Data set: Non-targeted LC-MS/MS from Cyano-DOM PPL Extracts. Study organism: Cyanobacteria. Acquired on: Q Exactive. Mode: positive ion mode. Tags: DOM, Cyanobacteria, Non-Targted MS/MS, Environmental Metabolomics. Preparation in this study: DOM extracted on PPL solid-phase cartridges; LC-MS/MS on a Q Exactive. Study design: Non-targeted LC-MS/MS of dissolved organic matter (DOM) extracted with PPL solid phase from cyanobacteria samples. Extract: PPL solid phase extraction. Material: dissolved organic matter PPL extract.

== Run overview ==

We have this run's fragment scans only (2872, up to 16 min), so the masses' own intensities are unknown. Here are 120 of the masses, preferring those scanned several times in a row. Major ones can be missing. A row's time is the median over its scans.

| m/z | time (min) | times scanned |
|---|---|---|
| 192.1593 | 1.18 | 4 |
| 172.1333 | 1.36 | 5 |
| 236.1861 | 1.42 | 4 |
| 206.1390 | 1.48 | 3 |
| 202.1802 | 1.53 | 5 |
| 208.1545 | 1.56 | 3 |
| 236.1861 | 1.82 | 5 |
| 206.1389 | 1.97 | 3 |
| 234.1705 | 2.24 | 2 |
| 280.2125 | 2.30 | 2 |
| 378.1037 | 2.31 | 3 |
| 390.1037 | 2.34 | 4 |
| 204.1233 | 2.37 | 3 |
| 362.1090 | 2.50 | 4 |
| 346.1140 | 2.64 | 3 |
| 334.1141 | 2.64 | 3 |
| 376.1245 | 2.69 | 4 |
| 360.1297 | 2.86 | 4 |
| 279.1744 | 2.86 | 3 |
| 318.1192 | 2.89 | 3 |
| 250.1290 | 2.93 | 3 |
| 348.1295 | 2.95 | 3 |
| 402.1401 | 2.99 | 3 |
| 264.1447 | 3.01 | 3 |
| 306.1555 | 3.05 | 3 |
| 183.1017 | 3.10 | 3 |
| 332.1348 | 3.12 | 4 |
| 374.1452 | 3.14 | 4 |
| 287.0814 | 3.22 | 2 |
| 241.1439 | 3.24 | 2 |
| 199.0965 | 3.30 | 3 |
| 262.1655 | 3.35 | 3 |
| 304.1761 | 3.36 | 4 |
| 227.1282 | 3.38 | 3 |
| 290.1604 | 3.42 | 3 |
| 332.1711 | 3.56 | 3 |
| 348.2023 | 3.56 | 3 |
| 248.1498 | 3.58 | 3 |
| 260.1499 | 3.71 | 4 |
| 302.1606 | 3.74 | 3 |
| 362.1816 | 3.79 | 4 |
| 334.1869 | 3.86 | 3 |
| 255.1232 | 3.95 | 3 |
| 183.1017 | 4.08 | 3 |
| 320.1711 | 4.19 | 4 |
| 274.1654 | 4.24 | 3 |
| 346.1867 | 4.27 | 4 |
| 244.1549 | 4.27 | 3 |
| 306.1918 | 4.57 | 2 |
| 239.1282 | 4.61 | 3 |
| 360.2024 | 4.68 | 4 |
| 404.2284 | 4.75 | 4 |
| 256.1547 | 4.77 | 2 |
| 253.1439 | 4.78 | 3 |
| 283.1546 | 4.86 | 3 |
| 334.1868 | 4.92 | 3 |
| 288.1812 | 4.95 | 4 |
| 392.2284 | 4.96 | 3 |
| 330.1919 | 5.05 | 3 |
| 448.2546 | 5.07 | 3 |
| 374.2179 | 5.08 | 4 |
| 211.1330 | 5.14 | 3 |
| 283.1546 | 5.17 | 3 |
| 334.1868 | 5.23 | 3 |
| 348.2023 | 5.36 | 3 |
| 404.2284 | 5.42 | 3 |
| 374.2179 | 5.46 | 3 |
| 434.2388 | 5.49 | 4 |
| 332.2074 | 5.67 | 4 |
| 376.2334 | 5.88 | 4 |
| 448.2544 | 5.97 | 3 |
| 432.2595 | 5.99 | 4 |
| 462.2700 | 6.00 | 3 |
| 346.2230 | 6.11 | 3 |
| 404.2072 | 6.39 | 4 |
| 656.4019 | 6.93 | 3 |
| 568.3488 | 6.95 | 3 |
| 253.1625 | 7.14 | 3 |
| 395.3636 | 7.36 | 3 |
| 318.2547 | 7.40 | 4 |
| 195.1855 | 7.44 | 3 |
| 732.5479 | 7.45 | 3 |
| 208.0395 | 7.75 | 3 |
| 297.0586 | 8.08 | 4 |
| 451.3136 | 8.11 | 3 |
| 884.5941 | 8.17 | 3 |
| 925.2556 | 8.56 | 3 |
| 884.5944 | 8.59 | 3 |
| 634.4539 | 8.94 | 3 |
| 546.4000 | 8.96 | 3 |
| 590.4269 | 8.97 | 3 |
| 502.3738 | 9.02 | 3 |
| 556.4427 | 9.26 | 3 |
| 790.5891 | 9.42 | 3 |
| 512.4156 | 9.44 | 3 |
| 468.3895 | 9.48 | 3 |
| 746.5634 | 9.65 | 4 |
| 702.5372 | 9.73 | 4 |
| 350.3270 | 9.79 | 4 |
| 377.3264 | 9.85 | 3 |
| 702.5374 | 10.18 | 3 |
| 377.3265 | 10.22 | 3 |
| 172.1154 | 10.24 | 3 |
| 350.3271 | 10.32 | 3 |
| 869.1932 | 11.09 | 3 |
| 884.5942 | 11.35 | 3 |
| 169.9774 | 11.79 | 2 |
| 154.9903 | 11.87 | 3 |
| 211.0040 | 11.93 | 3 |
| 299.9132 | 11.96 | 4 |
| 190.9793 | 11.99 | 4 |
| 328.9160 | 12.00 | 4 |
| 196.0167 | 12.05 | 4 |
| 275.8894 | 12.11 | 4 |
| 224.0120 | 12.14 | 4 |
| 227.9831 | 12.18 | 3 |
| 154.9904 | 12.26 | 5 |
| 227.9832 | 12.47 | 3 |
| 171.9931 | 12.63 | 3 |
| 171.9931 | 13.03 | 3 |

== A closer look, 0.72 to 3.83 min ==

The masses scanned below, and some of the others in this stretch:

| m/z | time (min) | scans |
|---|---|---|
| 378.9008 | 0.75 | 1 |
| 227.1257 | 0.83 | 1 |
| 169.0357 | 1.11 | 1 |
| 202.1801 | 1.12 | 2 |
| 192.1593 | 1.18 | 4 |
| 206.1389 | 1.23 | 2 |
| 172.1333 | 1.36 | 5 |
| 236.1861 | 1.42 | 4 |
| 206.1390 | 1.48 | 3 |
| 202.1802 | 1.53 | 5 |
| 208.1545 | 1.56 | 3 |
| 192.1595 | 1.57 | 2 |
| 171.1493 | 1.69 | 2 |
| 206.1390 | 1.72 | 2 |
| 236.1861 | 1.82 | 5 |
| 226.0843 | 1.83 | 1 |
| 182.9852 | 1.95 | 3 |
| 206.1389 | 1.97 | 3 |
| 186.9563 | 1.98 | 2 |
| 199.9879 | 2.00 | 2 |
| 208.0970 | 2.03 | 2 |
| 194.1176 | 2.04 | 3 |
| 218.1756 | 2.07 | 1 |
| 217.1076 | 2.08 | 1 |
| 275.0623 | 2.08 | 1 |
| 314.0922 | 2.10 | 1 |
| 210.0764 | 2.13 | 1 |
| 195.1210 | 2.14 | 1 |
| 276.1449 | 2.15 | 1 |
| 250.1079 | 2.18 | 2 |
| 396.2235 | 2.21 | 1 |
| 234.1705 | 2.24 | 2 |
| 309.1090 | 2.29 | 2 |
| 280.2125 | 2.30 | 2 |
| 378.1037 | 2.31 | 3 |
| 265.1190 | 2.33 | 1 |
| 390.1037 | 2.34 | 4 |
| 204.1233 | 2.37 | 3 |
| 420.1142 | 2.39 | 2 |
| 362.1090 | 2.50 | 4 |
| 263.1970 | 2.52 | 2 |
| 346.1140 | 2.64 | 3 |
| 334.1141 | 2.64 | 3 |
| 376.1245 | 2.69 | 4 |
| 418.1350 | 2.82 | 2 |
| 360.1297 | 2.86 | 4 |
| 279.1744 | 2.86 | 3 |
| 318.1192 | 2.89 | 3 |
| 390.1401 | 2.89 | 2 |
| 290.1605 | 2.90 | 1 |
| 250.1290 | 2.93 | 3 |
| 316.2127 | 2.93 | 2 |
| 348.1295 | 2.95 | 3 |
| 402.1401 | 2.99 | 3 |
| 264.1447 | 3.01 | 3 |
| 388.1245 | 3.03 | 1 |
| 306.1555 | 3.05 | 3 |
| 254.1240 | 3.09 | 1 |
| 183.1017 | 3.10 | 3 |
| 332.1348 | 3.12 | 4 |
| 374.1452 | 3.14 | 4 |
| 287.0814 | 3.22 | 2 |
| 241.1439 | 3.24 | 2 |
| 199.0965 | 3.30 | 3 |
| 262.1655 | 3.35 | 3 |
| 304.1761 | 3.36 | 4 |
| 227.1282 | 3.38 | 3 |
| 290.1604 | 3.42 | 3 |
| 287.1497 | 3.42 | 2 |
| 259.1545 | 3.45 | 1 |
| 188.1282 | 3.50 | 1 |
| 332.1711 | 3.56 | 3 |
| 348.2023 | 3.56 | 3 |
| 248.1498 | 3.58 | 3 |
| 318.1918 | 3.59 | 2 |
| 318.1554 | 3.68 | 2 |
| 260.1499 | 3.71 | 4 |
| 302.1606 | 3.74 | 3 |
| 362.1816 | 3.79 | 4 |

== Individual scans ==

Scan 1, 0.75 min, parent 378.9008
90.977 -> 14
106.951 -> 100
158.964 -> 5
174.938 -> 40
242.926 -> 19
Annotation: Likely inorganic or metal-containing ion. Estimated probability 0.80.

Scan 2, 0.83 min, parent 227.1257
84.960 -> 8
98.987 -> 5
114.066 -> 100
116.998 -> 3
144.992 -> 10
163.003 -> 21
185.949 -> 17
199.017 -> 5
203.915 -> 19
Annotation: Ion formula probably C8H15N6O2+. The call may need more than this one scan. Estimated probability 0.80.
Peaks: 114.066: C4H8N3O+

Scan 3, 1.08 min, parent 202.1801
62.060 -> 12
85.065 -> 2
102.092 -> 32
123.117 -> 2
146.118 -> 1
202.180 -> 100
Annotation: Neutral formula C11H23NO2 ([M+H]+); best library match 4-Hydroxy-1-(2-hydroxyethyl)-2,2,6,6-tetramethylpiperidine, SMILES CC1(C)CC(O)CC(C)(C)N1CCO.
Peaks: 62.060: C2H8NO+; 85.065: C5H9O+; 102.092: C5H12NO+; 123.117: C9H15+; 146.118: C7H16NO2+ (C4H8 lost); 202.180: precursor

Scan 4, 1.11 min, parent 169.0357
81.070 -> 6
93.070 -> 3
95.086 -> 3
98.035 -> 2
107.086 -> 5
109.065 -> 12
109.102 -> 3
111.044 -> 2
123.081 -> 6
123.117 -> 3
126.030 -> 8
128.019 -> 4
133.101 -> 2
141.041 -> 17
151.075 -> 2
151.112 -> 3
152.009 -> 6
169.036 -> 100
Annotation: [M+H]+ of C5H4N4O3; best candidate, uncertain: Uric acid, O=c1[nH]c(=O)c2[nH]c(O)nc2[nH]1.

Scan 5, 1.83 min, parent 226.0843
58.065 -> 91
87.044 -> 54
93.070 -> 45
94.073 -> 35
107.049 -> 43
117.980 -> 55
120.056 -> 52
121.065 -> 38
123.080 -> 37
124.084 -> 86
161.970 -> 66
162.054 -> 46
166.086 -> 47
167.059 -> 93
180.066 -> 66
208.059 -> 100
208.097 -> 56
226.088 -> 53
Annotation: Low-mass fragments fit 107.049 C7H7O+, 93.070 C7H9+, 87.044 C4H7O2+, 58.065 C3H8N+.

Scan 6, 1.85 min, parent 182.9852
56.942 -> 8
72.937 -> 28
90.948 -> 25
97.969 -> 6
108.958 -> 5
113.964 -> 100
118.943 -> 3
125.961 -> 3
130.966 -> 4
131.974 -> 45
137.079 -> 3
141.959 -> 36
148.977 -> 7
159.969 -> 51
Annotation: Likely inorganic or metal-containing ion. Estimated probability 0.80.

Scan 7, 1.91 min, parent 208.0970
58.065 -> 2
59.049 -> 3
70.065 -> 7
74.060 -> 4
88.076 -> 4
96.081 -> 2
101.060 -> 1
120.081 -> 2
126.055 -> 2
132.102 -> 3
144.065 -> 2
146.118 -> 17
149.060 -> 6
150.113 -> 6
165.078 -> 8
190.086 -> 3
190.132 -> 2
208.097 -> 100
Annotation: Ion C11H14NO3+, likely [M+H]+ of C11H13NO3; structure open. Estimated probability 0.77.
Peaks: 58.065: C3H8N+; 59.049: C3H7O+; 70.065: C4H8N+; 74.060: C3H8NO+; 88.076: C4H10NO+; 96.081: C6H10N+; 101.060: C5H9O2+; 120.081: C8H10N+ (C3H4O3 lost); 126.055: C6H8NO2+ (C5H6O lost); 144.065: C6H10NO3+ (C5H4 lost); 149.060: C9H9O2+ (C2H5NO lost); 165.078: C9H11NO2+•; 190.086: C11H12NO2+ (H2O lost); 208.097: precursor

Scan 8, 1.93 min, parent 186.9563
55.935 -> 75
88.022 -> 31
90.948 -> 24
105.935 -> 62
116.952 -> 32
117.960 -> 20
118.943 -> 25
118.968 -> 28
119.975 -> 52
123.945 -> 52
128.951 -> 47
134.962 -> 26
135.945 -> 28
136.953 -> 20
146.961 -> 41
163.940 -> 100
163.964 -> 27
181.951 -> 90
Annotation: Likely inorganic or metal-containing ion. Estimated probability 0.80.

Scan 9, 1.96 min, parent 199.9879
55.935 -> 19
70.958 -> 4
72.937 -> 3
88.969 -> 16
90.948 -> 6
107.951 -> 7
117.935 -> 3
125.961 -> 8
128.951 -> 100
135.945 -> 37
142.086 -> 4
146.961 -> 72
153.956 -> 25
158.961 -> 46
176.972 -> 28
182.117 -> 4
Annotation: Likely inorganic or metal-containing ion. Estimated probability 0.80.

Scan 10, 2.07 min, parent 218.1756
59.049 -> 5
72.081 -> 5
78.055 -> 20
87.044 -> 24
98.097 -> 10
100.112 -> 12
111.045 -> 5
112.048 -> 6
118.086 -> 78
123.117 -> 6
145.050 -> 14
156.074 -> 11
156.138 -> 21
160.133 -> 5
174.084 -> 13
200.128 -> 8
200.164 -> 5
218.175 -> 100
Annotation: Ion C11H24NO3+, likely [M+H]+ of C11H23NO3; structure open. Estimated probability 0.89.
Peaks: 59.049: C3H7O+; 72.081: C4H10N+; 78.055: C2H8NO2+; 87.044: C4H7O2+; 98.097: C6H12N+; 100.112: C6H14N+; 111.045: C6H7O2+; 118.086: C5H12NO2+; 123.117: C9H15+; 156.138: C9H18NO+ (C2H6O2 lost); 160.133: C8H18NO2+ (C3H6O lost); 200.164: C11H22NO2+ (H2O lost); 218.175: precursor

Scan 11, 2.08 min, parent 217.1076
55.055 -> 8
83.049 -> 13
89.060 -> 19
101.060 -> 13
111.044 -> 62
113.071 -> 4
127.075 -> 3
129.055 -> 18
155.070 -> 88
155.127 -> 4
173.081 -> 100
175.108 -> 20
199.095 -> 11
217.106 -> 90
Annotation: [M+H]+ of C10H16O5; a weak lead is Lactone G (AA-DEG), O=C1CCCCC(=O)OCCOCCO1 or something close to it. Estimated probability 0.61.
Peaks: 55.055: C4H7+; 83.049: C5H7O+; 89.060: C4H9O2+; 101.060: C5H9O2+; 111.044: C6H7O2+; 129.055: C6H9O3+ (C4H8O2 lost); 155.070: C8H11O3+ (C2H6O2 lost); 173.081: C8H13O4+ (C2H4O lost); 217.106: precursor
Candidates for C10H16O5 [M+H]+, with the chance of each: Lactone G (AA-DEG), O=C1CCCCC(=O)OCCOCCO1 0.31; something else 0.69

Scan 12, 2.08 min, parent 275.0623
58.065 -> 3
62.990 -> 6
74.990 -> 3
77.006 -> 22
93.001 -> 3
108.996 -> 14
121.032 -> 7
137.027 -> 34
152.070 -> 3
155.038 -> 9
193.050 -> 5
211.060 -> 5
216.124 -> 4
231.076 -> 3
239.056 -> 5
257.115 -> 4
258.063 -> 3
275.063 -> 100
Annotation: Low-mass fragments fit 58.065 C3H8N+.

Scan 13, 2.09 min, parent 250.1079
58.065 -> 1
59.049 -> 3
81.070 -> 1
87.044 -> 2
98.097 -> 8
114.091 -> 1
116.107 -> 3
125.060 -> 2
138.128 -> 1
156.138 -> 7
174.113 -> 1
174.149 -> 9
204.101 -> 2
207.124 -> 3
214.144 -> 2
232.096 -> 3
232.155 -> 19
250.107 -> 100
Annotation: Ion formula probably C13H16NO4+. This scan alone may not settle the call.

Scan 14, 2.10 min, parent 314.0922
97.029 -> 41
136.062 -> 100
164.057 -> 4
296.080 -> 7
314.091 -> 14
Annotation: Ion C11H16N5O4S+, likely [M+H]+ of C11H15N5O4S; structure open. Estimated probability 0.99. Class: 5'-deoxyribonucleosides.
Peaks: 97.029: C5H5O2+; 136.062: C5H6N5+; 296.080: C11H14N5O3S+ (H2O lost); 314.091: precursor

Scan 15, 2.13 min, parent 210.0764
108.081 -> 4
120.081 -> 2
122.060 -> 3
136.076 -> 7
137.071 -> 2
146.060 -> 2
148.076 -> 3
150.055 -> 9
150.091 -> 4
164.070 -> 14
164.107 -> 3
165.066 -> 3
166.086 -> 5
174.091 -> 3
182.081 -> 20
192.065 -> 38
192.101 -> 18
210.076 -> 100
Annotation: Ion C10H12NO4+, likely [M+H]+ of C10H11NO4; structure open. Estimated probability 0.86.
Peaks: 108.081: C7H10N+; 120.081: C8H10N+ (C2H2O4 lost); 122.060: C7H8NO+ (C3H4O3 lost); 136.076: C8H10NO+ (C2H2O3 lost); 146.060: C9H8NO+ (CH2O2 + H2O lost); 148.076: C9H10NO+ (CH2O3 lost); 150.055: C8H8NO2+ (C2H4O2 lost); 164.070: C9H10NO2+ (CH2O2 lost); 166.086: C9H12NO2+ (CO2 lost); 182.081: C9H12NO3+ (CO lost); 192.065: C10H10NO3+ (H2O lost); 210.076: precursor

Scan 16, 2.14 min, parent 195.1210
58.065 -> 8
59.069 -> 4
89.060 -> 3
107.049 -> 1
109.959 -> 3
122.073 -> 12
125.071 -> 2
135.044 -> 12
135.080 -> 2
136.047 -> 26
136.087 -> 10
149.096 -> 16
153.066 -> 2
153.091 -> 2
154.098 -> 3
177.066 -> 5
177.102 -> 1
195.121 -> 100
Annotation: Ion formula C11H16NO2+; adduct and structure open. The selected precursor is its M+1 isotope peak. Estimated probability 0.98.

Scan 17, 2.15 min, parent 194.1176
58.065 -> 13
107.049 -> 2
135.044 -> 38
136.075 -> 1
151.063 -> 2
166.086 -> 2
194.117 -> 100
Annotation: [M]+ of C11H16NO2; a weak lead is (4-carboxyphenyl)methyl-trimethylazanium, C[N+](C)(C)Cc1ccc(C(=O)O)cc1 or something close to it. Estimated probability 0.52.
Peaks: 58.065: C3H8N+; 107.049: C7H7O+ (C4H9NO lost); 135.044: C8H7O2+ (C3H9N lost); 166.086: C9H12NO2+ (C2H4 lost); 194.117: precursor
Candidates for C11H16NO2 [M]+, with the chance of each: (4-carboxyphenyl)methyl-trimethylazanium, C[N+](C)(C)Cc1ccc(C(=O)O)cc1 0.35; (3-carboxyphenyl)methyl-trimethylazanium, C[N+](C)(C)Cc1cccc(C(=O)O)c1 0.06; something else 0.59

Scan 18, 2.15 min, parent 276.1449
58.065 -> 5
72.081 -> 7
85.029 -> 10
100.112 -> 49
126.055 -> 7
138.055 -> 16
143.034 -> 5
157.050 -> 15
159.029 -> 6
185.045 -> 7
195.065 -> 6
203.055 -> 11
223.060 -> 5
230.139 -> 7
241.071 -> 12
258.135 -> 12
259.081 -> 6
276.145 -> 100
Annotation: Ion formula probably C12H22NO6+. Estimated probability 0.88.
Peaks: 58.065: C3H8N+; 72.081: C4H10N+; 85.029: C4H5O2+; 100.112: C6H14N+; 126.055: C6H8NO2+; 138.055: C7H8NO2+; 143.034: C6H7O4+; 157.050: C7H9O4+; 159.029: C6H7O5+; 195.065: C10H11O4+; 203.055: C8H11O6+ (C4H11N lost); 230.139: C11H20NO4+ (CH2O2 lost); 258.135: C12H20NO5+ (H2O lost); 276.145: precursor

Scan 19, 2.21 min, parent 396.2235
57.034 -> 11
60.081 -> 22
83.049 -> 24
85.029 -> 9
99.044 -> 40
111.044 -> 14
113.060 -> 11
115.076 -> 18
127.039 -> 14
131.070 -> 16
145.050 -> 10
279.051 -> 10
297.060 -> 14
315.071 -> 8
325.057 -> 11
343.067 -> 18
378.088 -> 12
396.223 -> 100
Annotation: Ion formula probably C17H34NO9+. The call may need more than this one scan. Estimated probability 0.51.
Peaks: 57.034: C3H5O+; 83.049: C5H7O+; 85.029: C4H5O2+; 99.044: C5H7O2+; 111.044: C6H7O2+; 113.060: C6H9O2+; 115.076: C6H11O2+; 127.039: C6H7O3+; 131.070: C6H11O3+; 145.050: C6H9O4+; 396.223: precursor

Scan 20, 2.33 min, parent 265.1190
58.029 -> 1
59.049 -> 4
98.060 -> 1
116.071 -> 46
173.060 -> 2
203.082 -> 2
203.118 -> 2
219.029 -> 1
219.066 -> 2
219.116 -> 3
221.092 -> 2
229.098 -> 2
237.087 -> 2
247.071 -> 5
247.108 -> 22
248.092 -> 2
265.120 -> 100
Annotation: Ion formula C13H17N2O4+; adduct and structure open. Estimated probability 0.99.
Peaks: 59.049: C3H7O+; 116.071: C5H10NO2+; 219.066: C12H11O4+ (CH6N2 lost); 221.092: C11H13N2O3+ (C2H4O lost); 247.108: C13H15N2O3+ (H2O lost); 248.092: C13H14NO4+ (NH3 lost); 265.120: precursor

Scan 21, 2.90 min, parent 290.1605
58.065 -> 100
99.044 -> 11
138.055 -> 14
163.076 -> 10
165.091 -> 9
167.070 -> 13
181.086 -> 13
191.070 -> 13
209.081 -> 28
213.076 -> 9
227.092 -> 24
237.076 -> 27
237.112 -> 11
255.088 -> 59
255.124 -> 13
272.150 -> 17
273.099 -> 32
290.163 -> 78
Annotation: Precursor loses H2O to 272.150, H2O + NH3 to 255.124. Low-mass fragments fit 99.044 C5H7O2+, 58.065 C3H8N+.

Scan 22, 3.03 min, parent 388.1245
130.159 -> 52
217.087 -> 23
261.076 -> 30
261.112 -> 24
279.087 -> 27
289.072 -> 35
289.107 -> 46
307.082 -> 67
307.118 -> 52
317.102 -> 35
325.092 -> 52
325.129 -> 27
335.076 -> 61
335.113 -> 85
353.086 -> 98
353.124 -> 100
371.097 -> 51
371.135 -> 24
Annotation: Ion C16H22NO10+, likely [M+NH4]+ of C16H18O10; structure open. Estimated probability 0.91.
Peaks: 217.087: C13H13O3+; 261.076: C14H13O5+; 261.112: C15H17O4+; 279.087: C14H15O6+; 289.072: C15H13O6+; 307.082: C15H15O7+; 325.092: C15H17O8+ (CH5NO2 lost); 335.076: C16H15O8+ (2 H2O + NH3 lost); 353.086: C16H17O9+ (H2O + NH3 lost); 371.097: C16H19O10+ (NH3 lost)

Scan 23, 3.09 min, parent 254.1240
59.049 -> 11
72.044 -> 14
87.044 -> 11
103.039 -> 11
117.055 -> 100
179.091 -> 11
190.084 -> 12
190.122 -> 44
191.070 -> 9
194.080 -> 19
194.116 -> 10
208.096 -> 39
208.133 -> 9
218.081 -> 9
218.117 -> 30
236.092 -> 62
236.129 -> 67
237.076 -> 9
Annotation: Ion C9H20NO7+, likely [M+NH4]+ of C9H16O7; structure open.

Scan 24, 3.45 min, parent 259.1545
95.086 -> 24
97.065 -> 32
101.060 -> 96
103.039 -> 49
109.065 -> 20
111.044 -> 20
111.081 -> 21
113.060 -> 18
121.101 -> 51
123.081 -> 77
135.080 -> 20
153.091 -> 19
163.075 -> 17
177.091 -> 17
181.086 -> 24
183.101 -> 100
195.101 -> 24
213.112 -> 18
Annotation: Ion formula probably C13H23O5+. Estimated probability 0.61.
Peaks: 95.086: C7H11+; 97.065: C6H9O+; 101.060: C5H9O2+; 103.039: C4H7O3+; 109.065: C7H9O+; 111.044: C6H7O2+; 111.081: C7H11O+; 113.060: C6H9O2+; 121.101: C9H13+; 123.081: C8H11O+; 135.080: C9H11O+; 153.091: C9H13O2+; 163.075: C10H11O2+; 177.091: C11H13O2+; 181.086: C10H13O3+; 183.101: C10H15O3+ (C3H8O2 lost); 195.101: C11H15O3+; 213.112: C11H17O4+ (C2H6O lost)

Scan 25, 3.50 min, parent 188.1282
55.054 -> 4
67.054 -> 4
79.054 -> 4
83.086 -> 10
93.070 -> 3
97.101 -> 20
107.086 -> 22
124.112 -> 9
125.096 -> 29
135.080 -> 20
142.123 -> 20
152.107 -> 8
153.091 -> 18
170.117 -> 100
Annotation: [M+H]+ of C9H17NO3; best candidate, uncertain: 9-amino-9-oxononanoic acid, NC(=O)CCCCCCCC(=O)O. Estimated probability 0.53. Class: Fatty Acyls.
Peaks: 55.054: C4H7+; 83.086: C6H11+; 97.101: C7H13+ (C2H5NO3 lost); 107.086: C8H11+; 124.112: C8H14N+ (CH2O2 + H2O lost); 125.096: C8H13O+ (CH5NO2 lost); 135.080: C9H11O+ (2 H2O + NH3 lost); 142.123: C8H16NO+ (CH2O2 lost); 152.107: C9H14NO+ (2 H2O lost); 153.091: C9H13O2+ (H2O + NH3 lost); 170.117: C9H16NO2+ (H2O lost)
Candidates for C9H17NO3 [M+H]+, with the chance of each: 9-amino-9-oxononanoic acid, NC(=O)CCCCCCCC(=O)O 0.53; 8-amino-7-oxononanoic acid, CC(N)C(=O)CCCCCC(=O)O 0.07; 8-amino-2-methyl-8-oxooctanoic acid, CC(CCCCCC(N)=O)C(=O)O 0.05; something else 0.35

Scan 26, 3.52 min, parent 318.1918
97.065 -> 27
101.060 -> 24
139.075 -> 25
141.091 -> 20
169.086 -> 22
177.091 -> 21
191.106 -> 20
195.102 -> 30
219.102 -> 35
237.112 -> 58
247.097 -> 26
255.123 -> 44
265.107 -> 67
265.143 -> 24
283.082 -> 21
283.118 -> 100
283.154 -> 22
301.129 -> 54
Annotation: Ion formula probably C15H28NO6+. Estimated probability 0.54.
Peaks: 97.065: C6H9O+; 101.060: C5H9O2+; 139.075: C8H11O2+; 141.091: C8H13O2+; 169.086: C9H13O3+; 191.106: C12H15O2+; 219.102: C13H15O3+; 237.112: C13H17O4+; 255.123: C13H19O5+; 265.143: C15H21O4+ (2 H2O + NH3 lost); 283.154: C15H23O5+ (H2O + NH3 lost)

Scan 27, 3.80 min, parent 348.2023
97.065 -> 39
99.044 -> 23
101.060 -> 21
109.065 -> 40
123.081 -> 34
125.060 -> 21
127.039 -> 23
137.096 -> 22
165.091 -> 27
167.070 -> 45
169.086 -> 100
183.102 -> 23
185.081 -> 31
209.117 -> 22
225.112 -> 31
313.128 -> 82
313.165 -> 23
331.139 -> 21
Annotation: Ion C16H30NO7+, likely [M+NH4]+ of C16H26O7; structure open. Estimated probability 0.85.
Peaks: 97.065: C6H9O+; 99.044: C5H7O2+; 101.060: C5H9O2+; 109.065: C7H9O+; 123.081: C8H11O+; 125.060: C7H9O2+; 127.039: C6H7O3+; 137.096: C9H13O+; 165.091: C10H13O2+; 167.070: C9H11O3+; 169.086: C9H13O3+; 183.102: C10H15O3+; 185.081: C9H13O4+; 313.165: C16H25O6+ (H2O + NH3 lost)

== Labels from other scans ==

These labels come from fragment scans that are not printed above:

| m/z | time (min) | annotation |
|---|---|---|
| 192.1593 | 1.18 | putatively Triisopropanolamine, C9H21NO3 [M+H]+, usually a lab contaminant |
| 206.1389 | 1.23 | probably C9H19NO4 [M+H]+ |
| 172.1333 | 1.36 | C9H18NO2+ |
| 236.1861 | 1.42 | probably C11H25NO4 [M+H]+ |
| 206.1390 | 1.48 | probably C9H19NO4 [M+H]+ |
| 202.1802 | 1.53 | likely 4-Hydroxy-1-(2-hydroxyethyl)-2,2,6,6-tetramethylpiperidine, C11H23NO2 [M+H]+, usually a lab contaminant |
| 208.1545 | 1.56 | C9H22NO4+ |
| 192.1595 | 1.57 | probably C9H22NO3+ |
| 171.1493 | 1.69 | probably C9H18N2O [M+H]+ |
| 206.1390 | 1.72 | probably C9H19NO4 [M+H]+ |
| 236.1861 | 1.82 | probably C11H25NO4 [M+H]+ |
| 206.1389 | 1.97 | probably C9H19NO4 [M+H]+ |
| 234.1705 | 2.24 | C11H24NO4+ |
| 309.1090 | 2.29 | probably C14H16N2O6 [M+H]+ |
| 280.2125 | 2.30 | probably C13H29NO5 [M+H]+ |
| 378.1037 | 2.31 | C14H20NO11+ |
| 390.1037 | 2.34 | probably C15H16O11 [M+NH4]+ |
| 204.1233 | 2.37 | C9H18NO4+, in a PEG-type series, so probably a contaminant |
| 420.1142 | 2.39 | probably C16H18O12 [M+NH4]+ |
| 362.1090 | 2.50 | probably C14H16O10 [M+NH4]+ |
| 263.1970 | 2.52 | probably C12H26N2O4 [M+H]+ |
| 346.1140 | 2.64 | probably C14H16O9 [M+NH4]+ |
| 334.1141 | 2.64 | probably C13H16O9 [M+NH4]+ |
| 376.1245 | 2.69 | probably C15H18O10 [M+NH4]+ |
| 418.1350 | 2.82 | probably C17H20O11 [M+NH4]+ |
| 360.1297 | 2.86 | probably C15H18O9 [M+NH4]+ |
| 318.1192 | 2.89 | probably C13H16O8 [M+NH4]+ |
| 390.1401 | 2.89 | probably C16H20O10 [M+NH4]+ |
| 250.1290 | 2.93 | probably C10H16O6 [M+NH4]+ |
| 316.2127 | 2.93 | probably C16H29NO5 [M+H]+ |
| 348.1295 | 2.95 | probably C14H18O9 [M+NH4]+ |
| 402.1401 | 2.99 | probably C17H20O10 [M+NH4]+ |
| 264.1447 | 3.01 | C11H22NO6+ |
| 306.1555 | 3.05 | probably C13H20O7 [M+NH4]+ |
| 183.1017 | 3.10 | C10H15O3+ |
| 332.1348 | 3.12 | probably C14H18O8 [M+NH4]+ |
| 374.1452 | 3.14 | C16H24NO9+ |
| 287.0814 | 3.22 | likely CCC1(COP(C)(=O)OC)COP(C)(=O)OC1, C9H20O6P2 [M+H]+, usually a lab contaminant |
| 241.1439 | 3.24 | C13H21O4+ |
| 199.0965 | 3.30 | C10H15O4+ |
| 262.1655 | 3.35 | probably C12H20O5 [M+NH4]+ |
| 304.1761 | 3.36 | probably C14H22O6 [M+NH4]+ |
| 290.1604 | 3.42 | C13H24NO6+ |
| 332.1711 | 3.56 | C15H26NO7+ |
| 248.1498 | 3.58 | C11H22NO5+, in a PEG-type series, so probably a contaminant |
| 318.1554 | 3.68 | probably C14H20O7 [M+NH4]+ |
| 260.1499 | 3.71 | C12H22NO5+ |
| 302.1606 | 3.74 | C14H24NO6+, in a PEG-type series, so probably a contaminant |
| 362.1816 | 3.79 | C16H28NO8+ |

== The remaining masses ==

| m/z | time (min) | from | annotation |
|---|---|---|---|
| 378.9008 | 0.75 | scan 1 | probably an inorganic or metal-containing ion |
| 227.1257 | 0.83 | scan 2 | tentatively C8H15N6O2+ |
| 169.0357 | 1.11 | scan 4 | tentatively Uric acid, C5H4N4O3 [M+H]+ |
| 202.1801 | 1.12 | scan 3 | putatively 4-Hydroxy-1-(2-hydroxyethyl)-2,2,6,6-tetramethylpiperidine, C11H23NO2 [M+H]+, usually a lab contaminant |
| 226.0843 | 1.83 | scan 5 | unassigned |
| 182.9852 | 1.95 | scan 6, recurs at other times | probably an inorganic or metal-containing ion (perhaps background, or a peak's tail) |
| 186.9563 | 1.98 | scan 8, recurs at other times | probably an inorganic or metal-containing ion (perhaps background, or a peak's tail) |
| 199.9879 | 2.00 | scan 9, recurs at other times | probably an inorganic or metal-containing ion (perhaps background, or a peak's tail) |
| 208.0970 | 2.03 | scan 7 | probably C11H13NO3 [M+H]+ |
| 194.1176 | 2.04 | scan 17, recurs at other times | tentatively (4-carboxyphenyl)methyl-trimethylazanium or an isomer, C11H16NO2 [M]+, usually a lab contaminant (perhaps background, or a peak's tail) |
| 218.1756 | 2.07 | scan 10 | probably C11H23NO3 [M+H]+ |
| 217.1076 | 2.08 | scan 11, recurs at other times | tentatively Lactone G (AA-DEG) or an isomer, C10H16O5 [M+H]+, usually a lab contaminant (perhaps background, or a peak's tail) |
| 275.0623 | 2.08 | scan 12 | unassigned |
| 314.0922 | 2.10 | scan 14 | probably C11H15N5O4S [M+H]+ |
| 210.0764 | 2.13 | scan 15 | probably C10H11NO4 [M+H]+ |
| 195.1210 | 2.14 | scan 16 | perhaps an isotope peak of C11H16NO2+ |
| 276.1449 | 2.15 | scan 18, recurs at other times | tentatively C12H22NO6+ (perhaps background, or a peak's tail) |
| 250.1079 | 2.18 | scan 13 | tentatively C13H16NO4+ |
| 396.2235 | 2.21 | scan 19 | tentatively C17H34NO9+ |
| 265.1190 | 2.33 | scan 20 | C13H17N2O4+ |
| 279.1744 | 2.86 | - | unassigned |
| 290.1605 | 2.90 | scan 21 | unassigned |
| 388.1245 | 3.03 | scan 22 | probably C16H18O10 [M+NH4]+ |
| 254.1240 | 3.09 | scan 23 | probably C9H16O7 [M+NH4]+ |
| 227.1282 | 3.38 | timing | probably [M+H-H2O]+ of the molecule that gives 262.1655 (C12H20O5) |
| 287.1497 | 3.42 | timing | probably [M+H]+ of the molecule that gives 304.1761 (C14H22O6) |
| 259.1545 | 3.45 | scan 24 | tentatively C13H23O5+ |
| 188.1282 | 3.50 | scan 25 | tentatively 9-amino-9-oxononanoic acid, C9H17NO3 [M+H]+ |
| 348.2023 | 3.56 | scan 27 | probably C16H26O7 [M+NH4]+ |
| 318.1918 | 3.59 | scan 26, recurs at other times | tentatively C15H28NO6+ (perhaps background, or a peak's tail) |

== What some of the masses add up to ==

- At 3.35 min, 2 masses probably come from one molecule, C12H20O5: 262.1655 [M+NH4]+ and 227.1282 [M+H-H2O]+.
- At 3.36 min, 2 masses probably come from one molecule, C14H22O6: 304.1761 [M+NH4]+ and 287.1497 [M+H]+.